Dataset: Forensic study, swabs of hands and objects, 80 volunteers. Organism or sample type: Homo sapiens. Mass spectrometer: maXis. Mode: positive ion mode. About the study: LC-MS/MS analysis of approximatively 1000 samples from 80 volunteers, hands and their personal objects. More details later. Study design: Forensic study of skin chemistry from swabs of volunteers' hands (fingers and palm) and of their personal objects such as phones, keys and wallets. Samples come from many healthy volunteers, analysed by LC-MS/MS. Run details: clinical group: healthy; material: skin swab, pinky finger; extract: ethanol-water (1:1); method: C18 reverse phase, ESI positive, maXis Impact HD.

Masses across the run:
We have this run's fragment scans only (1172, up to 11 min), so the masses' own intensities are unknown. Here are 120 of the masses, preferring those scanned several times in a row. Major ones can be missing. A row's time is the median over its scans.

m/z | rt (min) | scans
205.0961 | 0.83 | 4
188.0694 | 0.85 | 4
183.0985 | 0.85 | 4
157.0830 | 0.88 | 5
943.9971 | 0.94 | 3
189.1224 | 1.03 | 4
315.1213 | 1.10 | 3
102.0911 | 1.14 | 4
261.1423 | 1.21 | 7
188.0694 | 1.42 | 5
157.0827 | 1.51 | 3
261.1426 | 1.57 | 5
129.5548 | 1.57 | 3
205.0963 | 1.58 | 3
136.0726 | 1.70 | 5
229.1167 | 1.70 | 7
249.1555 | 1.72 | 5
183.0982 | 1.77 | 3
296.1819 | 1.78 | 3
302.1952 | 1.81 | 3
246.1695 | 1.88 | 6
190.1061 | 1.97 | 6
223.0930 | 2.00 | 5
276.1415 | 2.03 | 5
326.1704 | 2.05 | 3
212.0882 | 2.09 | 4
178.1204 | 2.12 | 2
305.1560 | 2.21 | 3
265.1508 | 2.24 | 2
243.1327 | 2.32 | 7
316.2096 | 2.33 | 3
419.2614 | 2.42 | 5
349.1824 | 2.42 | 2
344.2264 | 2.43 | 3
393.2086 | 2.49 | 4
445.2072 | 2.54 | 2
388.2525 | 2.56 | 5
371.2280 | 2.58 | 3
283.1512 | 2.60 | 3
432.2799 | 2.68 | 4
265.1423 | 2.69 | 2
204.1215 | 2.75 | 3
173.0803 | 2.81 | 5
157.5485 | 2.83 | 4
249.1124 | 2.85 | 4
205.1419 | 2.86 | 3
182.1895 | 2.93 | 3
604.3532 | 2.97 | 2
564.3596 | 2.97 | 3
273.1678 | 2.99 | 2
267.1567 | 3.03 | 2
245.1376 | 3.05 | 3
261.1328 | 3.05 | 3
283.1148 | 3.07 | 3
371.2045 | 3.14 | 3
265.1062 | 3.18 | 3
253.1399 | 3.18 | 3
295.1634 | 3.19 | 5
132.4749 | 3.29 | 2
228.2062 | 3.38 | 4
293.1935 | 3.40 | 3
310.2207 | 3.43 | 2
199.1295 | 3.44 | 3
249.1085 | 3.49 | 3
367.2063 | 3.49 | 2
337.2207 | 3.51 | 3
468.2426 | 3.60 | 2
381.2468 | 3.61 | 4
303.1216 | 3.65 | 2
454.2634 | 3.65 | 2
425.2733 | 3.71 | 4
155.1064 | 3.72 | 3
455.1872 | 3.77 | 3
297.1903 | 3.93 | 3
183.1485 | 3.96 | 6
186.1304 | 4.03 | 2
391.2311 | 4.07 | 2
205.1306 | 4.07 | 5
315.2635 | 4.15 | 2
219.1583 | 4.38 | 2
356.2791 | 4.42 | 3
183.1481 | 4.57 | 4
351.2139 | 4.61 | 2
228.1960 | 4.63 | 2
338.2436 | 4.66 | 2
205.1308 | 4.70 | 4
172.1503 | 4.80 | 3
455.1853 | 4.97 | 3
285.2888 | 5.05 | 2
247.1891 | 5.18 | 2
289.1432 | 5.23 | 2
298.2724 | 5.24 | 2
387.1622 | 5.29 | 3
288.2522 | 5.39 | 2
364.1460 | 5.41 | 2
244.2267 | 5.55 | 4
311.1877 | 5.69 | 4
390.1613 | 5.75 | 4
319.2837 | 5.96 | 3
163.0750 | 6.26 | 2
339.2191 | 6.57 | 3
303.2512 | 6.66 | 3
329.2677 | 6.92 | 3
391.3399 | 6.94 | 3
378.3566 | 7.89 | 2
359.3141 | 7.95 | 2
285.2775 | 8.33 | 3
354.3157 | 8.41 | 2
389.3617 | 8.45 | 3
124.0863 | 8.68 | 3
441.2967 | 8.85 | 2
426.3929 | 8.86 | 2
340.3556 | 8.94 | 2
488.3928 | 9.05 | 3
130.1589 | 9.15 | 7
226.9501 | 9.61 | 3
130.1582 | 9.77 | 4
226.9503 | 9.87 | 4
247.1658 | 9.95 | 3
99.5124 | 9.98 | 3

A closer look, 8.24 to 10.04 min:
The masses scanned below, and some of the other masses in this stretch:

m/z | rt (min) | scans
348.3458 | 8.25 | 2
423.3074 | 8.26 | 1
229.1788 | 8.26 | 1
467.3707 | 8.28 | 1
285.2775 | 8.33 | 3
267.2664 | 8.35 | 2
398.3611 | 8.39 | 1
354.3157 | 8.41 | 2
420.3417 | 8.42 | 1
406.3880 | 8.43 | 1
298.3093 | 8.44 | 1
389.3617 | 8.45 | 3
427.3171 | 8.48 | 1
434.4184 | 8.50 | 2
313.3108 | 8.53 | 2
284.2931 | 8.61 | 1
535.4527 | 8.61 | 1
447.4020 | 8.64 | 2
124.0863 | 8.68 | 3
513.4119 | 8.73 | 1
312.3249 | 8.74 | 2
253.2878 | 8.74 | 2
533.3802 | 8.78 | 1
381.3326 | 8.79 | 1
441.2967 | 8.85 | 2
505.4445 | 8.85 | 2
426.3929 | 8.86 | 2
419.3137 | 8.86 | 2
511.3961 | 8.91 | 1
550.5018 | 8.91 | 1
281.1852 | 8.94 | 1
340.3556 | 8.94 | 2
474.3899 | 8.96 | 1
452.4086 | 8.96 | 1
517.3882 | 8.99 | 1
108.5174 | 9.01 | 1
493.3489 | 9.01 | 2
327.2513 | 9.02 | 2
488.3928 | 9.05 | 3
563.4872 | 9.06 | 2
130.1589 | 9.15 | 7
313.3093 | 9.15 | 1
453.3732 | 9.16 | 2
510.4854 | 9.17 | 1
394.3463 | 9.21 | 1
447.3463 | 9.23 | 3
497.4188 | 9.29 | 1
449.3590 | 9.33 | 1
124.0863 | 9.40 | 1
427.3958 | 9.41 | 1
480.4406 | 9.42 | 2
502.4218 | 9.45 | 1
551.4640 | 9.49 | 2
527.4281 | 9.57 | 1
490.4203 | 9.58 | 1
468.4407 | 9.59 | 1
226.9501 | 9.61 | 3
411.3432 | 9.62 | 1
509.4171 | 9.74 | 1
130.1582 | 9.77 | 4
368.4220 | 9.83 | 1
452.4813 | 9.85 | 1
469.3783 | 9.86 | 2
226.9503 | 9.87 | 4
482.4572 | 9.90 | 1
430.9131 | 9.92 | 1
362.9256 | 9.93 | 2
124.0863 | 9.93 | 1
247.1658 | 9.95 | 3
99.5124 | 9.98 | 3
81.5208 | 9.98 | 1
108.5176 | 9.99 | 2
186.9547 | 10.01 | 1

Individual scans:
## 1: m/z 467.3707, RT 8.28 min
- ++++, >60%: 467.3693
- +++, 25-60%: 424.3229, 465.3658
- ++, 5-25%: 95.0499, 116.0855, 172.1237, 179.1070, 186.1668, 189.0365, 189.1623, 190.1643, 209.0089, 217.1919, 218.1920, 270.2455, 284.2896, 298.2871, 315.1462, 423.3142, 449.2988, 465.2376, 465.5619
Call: By mass alone: 95.0499 C6H7O+.

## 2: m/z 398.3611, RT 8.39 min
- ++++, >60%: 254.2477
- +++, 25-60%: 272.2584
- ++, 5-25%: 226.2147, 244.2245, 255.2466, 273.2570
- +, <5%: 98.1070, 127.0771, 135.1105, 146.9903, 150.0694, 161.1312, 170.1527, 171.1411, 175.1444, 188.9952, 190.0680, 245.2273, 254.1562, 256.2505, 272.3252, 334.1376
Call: The ion is C24H48NO3+.
Assigned peaks:
  170.1527 C10H20NO+
  226.2147 C14H28NO+
  254.2477 C16H32NO+
  272.2584 C16H34NO2+

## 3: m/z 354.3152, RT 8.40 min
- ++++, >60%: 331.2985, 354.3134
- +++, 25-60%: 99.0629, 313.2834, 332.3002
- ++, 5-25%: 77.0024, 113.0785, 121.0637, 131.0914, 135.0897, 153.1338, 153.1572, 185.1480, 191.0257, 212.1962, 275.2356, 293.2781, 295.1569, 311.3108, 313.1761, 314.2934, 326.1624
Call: Precursor loses HNCO to 311.3108.

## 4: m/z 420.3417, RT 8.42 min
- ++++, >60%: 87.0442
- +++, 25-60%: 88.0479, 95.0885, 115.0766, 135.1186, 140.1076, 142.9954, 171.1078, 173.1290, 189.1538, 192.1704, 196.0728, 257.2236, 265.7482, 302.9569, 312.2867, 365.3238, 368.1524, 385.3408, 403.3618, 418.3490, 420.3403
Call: Ion formula probably C24H47NNaO3+. This ion alone may not settle the call. Some main peaks are unassigned, so the spectrum may be mixed.

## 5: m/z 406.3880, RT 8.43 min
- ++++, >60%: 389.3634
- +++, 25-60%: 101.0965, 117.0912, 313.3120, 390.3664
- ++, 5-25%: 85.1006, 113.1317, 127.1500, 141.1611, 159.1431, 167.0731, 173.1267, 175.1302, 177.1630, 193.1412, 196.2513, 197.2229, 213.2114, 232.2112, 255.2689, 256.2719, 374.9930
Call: The ion is C23H52NO4+. A better scan would help confirm this.

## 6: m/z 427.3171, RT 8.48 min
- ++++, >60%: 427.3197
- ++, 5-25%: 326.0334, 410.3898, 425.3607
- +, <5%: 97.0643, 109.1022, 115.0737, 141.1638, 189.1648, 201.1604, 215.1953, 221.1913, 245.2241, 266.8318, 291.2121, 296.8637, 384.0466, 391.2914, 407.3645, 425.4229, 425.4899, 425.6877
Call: Ion formula probably C28H43O3+. This spectrum alone may not be enough to confirm it.

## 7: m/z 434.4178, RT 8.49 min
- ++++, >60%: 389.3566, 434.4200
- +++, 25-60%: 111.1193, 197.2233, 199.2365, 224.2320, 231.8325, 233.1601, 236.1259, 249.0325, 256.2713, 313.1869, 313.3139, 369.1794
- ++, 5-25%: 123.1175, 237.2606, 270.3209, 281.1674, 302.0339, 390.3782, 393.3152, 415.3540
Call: By mass alone: 123.1175 C9H15+.

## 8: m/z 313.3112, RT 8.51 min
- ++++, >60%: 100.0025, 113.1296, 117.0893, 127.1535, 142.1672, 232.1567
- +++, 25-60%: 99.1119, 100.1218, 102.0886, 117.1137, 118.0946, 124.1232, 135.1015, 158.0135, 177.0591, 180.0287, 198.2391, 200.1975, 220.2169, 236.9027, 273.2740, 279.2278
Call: By mass alone: 100.0025 C3H2NO3+.

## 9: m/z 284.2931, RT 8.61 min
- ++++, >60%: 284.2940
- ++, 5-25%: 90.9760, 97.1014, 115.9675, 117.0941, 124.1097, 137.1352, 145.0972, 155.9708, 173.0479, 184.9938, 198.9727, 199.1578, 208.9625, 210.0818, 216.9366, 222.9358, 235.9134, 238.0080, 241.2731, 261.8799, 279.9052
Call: Ion formula probably C18H38NO+.

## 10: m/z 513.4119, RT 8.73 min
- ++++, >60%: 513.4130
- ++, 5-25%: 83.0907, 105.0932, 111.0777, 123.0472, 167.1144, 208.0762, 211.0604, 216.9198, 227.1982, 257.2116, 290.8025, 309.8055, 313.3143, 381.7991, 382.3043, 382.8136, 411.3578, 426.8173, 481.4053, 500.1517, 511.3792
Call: The ion is C28H58NaO6+. This ion alone may not settle the call.

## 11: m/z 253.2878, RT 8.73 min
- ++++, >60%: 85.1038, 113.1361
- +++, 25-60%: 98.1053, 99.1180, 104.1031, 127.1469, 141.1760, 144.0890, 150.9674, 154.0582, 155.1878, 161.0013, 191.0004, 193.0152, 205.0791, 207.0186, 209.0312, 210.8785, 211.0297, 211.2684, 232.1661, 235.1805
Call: Ion formula probably C18H37+. Some main peaks are unassigned, so the spectrum may be mixed.

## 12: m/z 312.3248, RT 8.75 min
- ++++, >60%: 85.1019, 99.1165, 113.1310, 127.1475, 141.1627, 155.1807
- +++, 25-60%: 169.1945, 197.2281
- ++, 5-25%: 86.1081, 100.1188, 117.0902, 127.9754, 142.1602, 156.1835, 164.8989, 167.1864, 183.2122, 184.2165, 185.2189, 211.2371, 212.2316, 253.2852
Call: Ion formula probably C20H42NO+. A better scan would help confirm this.

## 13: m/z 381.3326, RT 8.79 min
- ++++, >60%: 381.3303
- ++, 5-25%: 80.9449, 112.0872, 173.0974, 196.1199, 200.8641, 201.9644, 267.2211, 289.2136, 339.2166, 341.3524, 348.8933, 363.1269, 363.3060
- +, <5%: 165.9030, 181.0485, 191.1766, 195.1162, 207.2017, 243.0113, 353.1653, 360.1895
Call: The ion is C22H46NaO3+. This ion alone may not settle the call.

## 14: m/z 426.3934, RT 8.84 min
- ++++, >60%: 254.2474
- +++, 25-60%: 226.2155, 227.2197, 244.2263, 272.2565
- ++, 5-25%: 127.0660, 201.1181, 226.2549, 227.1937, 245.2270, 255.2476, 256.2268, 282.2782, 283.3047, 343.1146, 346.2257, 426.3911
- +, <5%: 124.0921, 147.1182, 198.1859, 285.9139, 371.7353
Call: The ion is C26H52NO3+.
Assigned peaks:
  198.1859 C12H24NO+
  226.2155 C14H28NO+
  244.2263 C14H30NO2+
  254.2474 C16H32NO+
  256.2268 C15H30NO2+
  272.2565 C16H34NO2+
  282.2782 C18H36NO+
  426.3911 C26H52NO3+ (precursor)

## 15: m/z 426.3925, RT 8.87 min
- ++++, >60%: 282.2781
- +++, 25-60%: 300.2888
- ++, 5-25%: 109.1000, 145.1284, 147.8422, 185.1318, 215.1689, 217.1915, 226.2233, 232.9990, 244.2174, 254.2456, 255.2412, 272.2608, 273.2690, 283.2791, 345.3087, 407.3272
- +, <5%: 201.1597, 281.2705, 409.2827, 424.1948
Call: Ion C26H52NO3+, likely [M+H]+ of C26H51NO3; structure open.
Assigned peaks:
  109.1000 C8H13+
  185.1318 C14H17+
  254.2456 C16H32NO+
  282.2781 C18H36NO+
  300.2888 C18H38NO2+

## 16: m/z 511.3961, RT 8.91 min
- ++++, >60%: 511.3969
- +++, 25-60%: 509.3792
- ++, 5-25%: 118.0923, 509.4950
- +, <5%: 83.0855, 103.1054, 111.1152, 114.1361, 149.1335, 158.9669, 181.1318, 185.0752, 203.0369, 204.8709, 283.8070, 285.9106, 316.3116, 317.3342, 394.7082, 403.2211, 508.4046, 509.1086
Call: By mass alone: 83.0855 C6H11+.

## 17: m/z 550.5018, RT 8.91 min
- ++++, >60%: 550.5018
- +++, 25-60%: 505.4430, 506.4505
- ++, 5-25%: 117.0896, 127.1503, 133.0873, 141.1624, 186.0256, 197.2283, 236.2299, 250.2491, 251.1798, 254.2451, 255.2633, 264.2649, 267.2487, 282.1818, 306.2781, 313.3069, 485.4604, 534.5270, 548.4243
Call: Precursor loses C2H7N to 505.4430. By mass alone: 141.1624 C10H21+.

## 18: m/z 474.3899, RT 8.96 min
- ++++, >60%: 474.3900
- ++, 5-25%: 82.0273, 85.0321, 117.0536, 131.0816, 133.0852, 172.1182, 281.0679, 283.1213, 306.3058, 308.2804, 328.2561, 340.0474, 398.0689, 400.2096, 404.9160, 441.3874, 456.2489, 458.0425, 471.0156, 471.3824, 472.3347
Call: Ion formula probably C28H53NNaO3+. This ion alone may not settle the call.

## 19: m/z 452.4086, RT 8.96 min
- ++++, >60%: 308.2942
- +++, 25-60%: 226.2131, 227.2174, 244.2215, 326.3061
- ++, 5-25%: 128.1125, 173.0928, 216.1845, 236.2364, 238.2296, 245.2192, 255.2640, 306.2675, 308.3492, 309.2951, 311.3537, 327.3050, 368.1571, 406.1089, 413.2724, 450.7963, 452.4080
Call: Ion formula probably C28H54NO3+.

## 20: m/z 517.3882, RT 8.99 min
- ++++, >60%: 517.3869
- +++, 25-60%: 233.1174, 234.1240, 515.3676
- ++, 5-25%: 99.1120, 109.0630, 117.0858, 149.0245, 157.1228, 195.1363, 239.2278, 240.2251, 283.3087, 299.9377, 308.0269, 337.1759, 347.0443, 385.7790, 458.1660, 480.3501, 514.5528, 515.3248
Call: By mass alone: 157.1228 C9H17O2+.

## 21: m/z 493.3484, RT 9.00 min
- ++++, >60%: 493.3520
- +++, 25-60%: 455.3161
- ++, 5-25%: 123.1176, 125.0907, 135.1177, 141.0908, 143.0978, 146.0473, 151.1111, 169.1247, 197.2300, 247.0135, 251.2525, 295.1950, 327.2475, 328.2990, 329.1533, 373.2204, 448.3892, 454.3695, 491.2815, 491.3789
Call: Ion formula probably C27H50NaO6+.

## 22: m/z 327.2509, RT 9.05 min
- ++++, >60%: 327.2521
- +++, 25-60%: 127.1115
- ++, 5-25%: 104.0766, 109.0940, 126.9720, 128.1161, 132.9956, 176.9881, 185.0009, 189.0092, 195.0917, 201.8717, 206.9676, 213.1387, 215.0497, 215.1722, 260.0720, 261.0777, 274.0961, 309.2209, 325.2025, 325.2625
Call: Ion formula probably C19H35O4+. A better scan would help confirm this. Some main peaks are unassigned, so the spectrum may be mixed.

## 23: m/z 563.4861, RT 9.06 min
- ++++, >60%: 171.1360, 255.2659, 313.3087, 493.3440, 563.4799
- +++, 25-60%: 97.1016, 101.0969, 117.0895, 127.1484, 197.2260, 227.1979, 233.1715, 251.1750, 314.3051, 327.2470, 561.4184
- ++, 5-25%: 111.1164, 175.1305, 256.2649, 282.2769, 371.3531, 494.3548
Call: By mass alone: 127.1484 C9H19+, 111.1164 C8H15+, 101.0969 C6H13O+, 97.1016 C7H13+.

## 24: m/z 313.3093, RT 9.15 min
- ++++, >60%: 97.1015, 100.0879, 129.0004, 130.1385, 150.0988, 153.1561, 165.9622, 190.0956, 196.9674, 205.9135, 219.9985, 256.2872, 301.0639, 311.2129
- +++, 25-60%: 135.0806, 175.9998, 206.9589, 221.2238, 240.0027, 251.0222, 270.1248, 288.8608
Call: Ion formula probably C20H41O2+. Some main peaks are unassigned, so the spectrum may be mixed.

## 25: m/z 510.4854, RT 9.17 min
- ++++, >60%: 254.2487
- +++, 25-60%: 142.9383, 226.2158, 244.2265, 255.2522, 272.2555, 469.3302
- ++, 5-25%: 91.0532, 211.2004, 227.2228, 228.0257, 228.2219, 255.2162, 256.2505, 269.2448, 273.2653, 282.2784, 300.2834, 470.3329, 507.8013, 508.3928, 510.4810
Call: Ion formula probably C32H64NO3+. Some main peaks are unassigned, so the spectrum may be mixed.

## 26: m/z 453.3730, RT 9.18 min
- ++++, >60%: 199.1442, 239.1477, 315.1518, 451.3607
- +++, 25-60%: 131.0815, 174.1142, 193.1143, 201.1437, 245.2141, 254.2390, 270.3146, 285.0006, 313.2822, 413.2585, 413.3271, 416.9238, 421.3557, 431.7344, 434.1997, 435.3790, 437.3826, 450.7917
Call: Ion formula probably C31H49O2+. A better scan would help confirm this. Some main peaks are unassigned, so the spectrum may be mixed.

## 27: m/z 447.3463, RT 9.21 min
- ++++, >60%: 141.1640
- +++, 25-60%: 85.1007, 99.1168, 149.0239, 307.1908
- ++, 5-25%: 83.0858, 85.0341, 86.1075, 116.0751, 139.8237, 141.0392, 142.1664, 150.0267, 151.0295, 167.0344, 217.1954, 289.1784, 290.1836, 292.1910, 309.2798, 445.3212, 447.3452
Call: Ion C28H47O4+, likely [M+H]+ of C28H46O4; structure open.
Assigned peaks:
  83.0858 C6H11+
  85.1007 C6H13+
  99.1168 C7H15+
  141.1640 C10H21+
  149.0239 C8H5O3+
  167.0344 C8H7O4+
  217.1954 C16H25+
  289.1784 C18H25O3+
  307.1908 C18H27O4+
  309.2798 C20H37O2+
  447.3452 C28H47O4+ (precursor)

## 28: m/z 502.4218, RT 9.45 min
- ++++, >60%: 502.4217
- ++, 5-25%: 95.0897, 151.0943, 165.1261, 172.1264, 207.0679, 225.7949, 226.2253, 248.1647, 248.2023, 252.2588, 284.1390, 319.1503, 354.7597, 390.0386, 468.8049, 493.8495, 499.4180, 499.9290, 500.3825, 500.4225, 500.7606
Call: Ion formula probably C30H57NNaO3+. This ion alone may not settle the call.

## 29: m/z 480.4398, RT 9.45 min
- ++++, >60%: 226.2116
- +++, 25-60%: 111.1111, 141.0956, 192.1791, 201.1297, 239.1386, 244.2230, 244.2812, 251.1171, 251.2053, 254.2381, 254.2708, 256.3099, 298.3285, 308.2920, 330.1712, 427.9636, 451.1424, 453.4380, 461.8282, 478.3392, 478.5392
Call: Ion formula probably C30H58NO3+. Some main peaks are unassigned, so the spectrum may be mixed.

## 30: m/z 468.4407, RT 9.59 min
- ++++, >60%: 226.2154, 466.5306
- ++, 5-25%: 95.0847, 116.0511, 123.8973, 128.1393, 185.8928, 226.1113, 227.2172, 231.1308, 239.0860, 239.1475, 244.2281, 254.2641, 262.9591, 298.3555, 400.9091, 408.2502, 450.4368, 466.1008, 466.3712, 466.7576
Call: Ion formula probably C29H58NO3+. Some main peaks are unassigned, so the spectrum may be mixed.

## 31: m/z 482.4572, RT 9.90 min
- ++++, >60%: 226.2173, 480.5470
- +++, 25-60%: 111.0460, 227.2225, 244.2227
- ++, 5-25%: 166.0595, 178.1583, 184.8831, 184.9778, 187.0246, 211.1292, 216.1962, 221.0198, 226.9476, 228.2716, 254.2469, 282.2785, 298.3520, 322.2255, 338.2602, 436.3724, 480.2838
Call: The ion is C30H60NO3+. A better scan would help confirm this. Some main peaks are unassigned, so the spectrum may be mixed.

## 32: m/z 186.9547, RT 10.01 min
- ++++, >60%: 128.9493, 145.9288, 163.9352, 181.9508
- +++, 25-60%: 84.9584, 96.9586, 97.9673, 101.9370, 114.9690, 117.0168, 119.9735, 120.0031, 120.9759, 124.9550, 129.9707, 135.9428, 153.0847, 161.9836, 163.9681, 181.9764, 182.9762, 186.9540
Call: Not annotated.

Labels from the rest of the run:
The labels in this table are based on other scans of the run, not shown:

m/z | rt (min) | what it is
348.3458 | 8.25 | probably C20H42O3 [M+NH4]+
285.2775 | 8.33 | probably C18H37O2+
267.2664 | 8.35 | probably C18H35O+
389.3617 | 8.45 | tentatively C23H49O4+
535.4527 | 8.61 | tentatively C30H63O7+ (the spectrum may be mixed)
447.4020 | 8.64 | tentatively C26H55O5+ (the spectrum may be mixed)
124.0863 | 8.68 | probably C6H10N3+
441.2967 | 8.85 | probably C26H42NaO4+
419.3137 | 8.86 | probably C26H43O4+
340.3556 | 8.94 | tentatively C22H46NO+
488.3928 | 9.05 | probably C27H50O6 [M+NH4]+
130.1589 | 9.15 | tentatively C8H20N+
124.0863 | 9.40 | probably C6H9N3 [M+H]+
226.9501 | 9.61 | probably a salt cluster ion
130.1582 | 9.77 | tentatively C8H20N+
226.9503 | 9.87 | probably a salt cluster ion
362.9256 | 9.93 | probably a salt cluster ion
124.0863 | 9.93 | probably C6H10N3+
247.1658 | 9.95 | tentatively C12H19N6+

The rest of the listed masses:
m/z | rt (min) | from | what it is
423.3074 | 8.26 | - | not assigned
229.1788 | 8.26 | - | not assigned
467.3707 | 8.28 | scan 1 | not assigned
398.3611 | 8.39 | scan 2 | C24H48NO3+
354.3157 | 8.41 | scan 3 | not assigned
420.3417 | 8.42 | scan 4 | tentatively C24H47NNaO3+ (the spectrum may be mixed)
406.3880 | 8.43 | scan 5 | probably C23H52NO4+
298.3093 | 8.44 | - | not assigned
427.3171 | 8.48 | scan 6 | tentatively C28H43O3+
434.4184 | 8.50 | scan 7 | not assigned
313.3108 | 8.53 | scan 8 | not assigned
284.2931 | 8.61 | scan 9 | tentatively C18H38NO+
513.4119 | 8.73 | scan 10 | probably C28H58NaO6+
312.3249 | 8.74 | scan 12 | tentatively C20H42NO+
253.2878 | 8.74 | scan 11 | tentatively C18H37+ (the spectrum may be mixed)
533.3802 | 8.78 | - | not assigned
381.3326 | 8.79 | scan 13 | probably C22H46NaO3+
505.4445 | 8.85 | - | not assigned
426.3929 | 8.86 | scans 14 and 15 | probably C26H51NO3 [M+H]+
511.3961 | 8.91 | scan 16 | not assigned
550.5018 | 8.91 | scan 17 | not assigned
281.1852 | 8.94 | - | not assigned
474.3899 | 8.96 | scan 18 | tentatively C28H53NNaO3+
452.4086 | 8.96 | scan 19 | tentatively C28H54NO3+
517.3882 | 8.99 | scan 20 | not assigned
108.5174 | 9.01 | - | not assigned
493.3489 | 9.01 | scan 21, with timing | probably [M+Na]+ of the molecule that gives 488.3928 (C27H50O6)
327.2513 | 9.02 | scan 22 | tentatively C19H35O4+ (the spectrum may be mixed)
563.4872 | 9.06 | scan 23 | not assigned
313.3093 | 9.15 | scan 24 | tentatively C20H41O2+ (the spectrum may be mixed)
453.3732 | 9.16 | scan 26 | tentatively C31H49O2+ (the spectrum may be mixed)
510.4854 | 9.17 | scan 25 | tentatively C32H64NO3+ (the spectrum may be mixed)
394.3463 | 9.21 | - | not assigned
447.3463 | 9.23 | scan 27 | probably C28H46O4 [M+H]+
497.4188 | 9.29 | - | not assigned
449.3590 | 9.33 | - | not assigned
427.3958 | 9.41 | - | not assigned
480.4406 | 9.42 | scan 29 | tentatively C30H58NO3+ (the spectrum may be mixed)
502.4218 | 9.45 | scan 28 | tentatively C30H57NNaO3+
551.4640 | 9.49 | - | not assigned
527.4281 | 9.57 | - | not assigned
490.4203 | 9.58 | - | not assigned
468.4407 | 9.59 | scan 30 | tentatively C29H58NO3+ (the spectrum may be mixed)
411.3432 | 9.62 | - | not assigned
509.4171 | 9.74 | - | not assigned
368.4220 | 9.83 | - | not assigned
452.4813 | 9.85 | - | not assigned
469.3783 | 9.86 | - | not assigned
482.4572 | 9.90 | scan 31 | probably C30H60NO3+ (the spectrum may be mixed)
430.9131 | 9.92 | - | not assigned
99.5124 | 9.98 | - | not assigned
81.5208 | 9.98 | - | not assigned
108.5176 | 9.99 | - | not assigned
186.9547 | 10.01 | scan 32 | not assigned

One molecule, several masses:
- At 9.05 min, 2 masses probably come from one molecule, C27H50O6: 488.3928 [M+NH4]+ and 493.3489 [M+Na]+.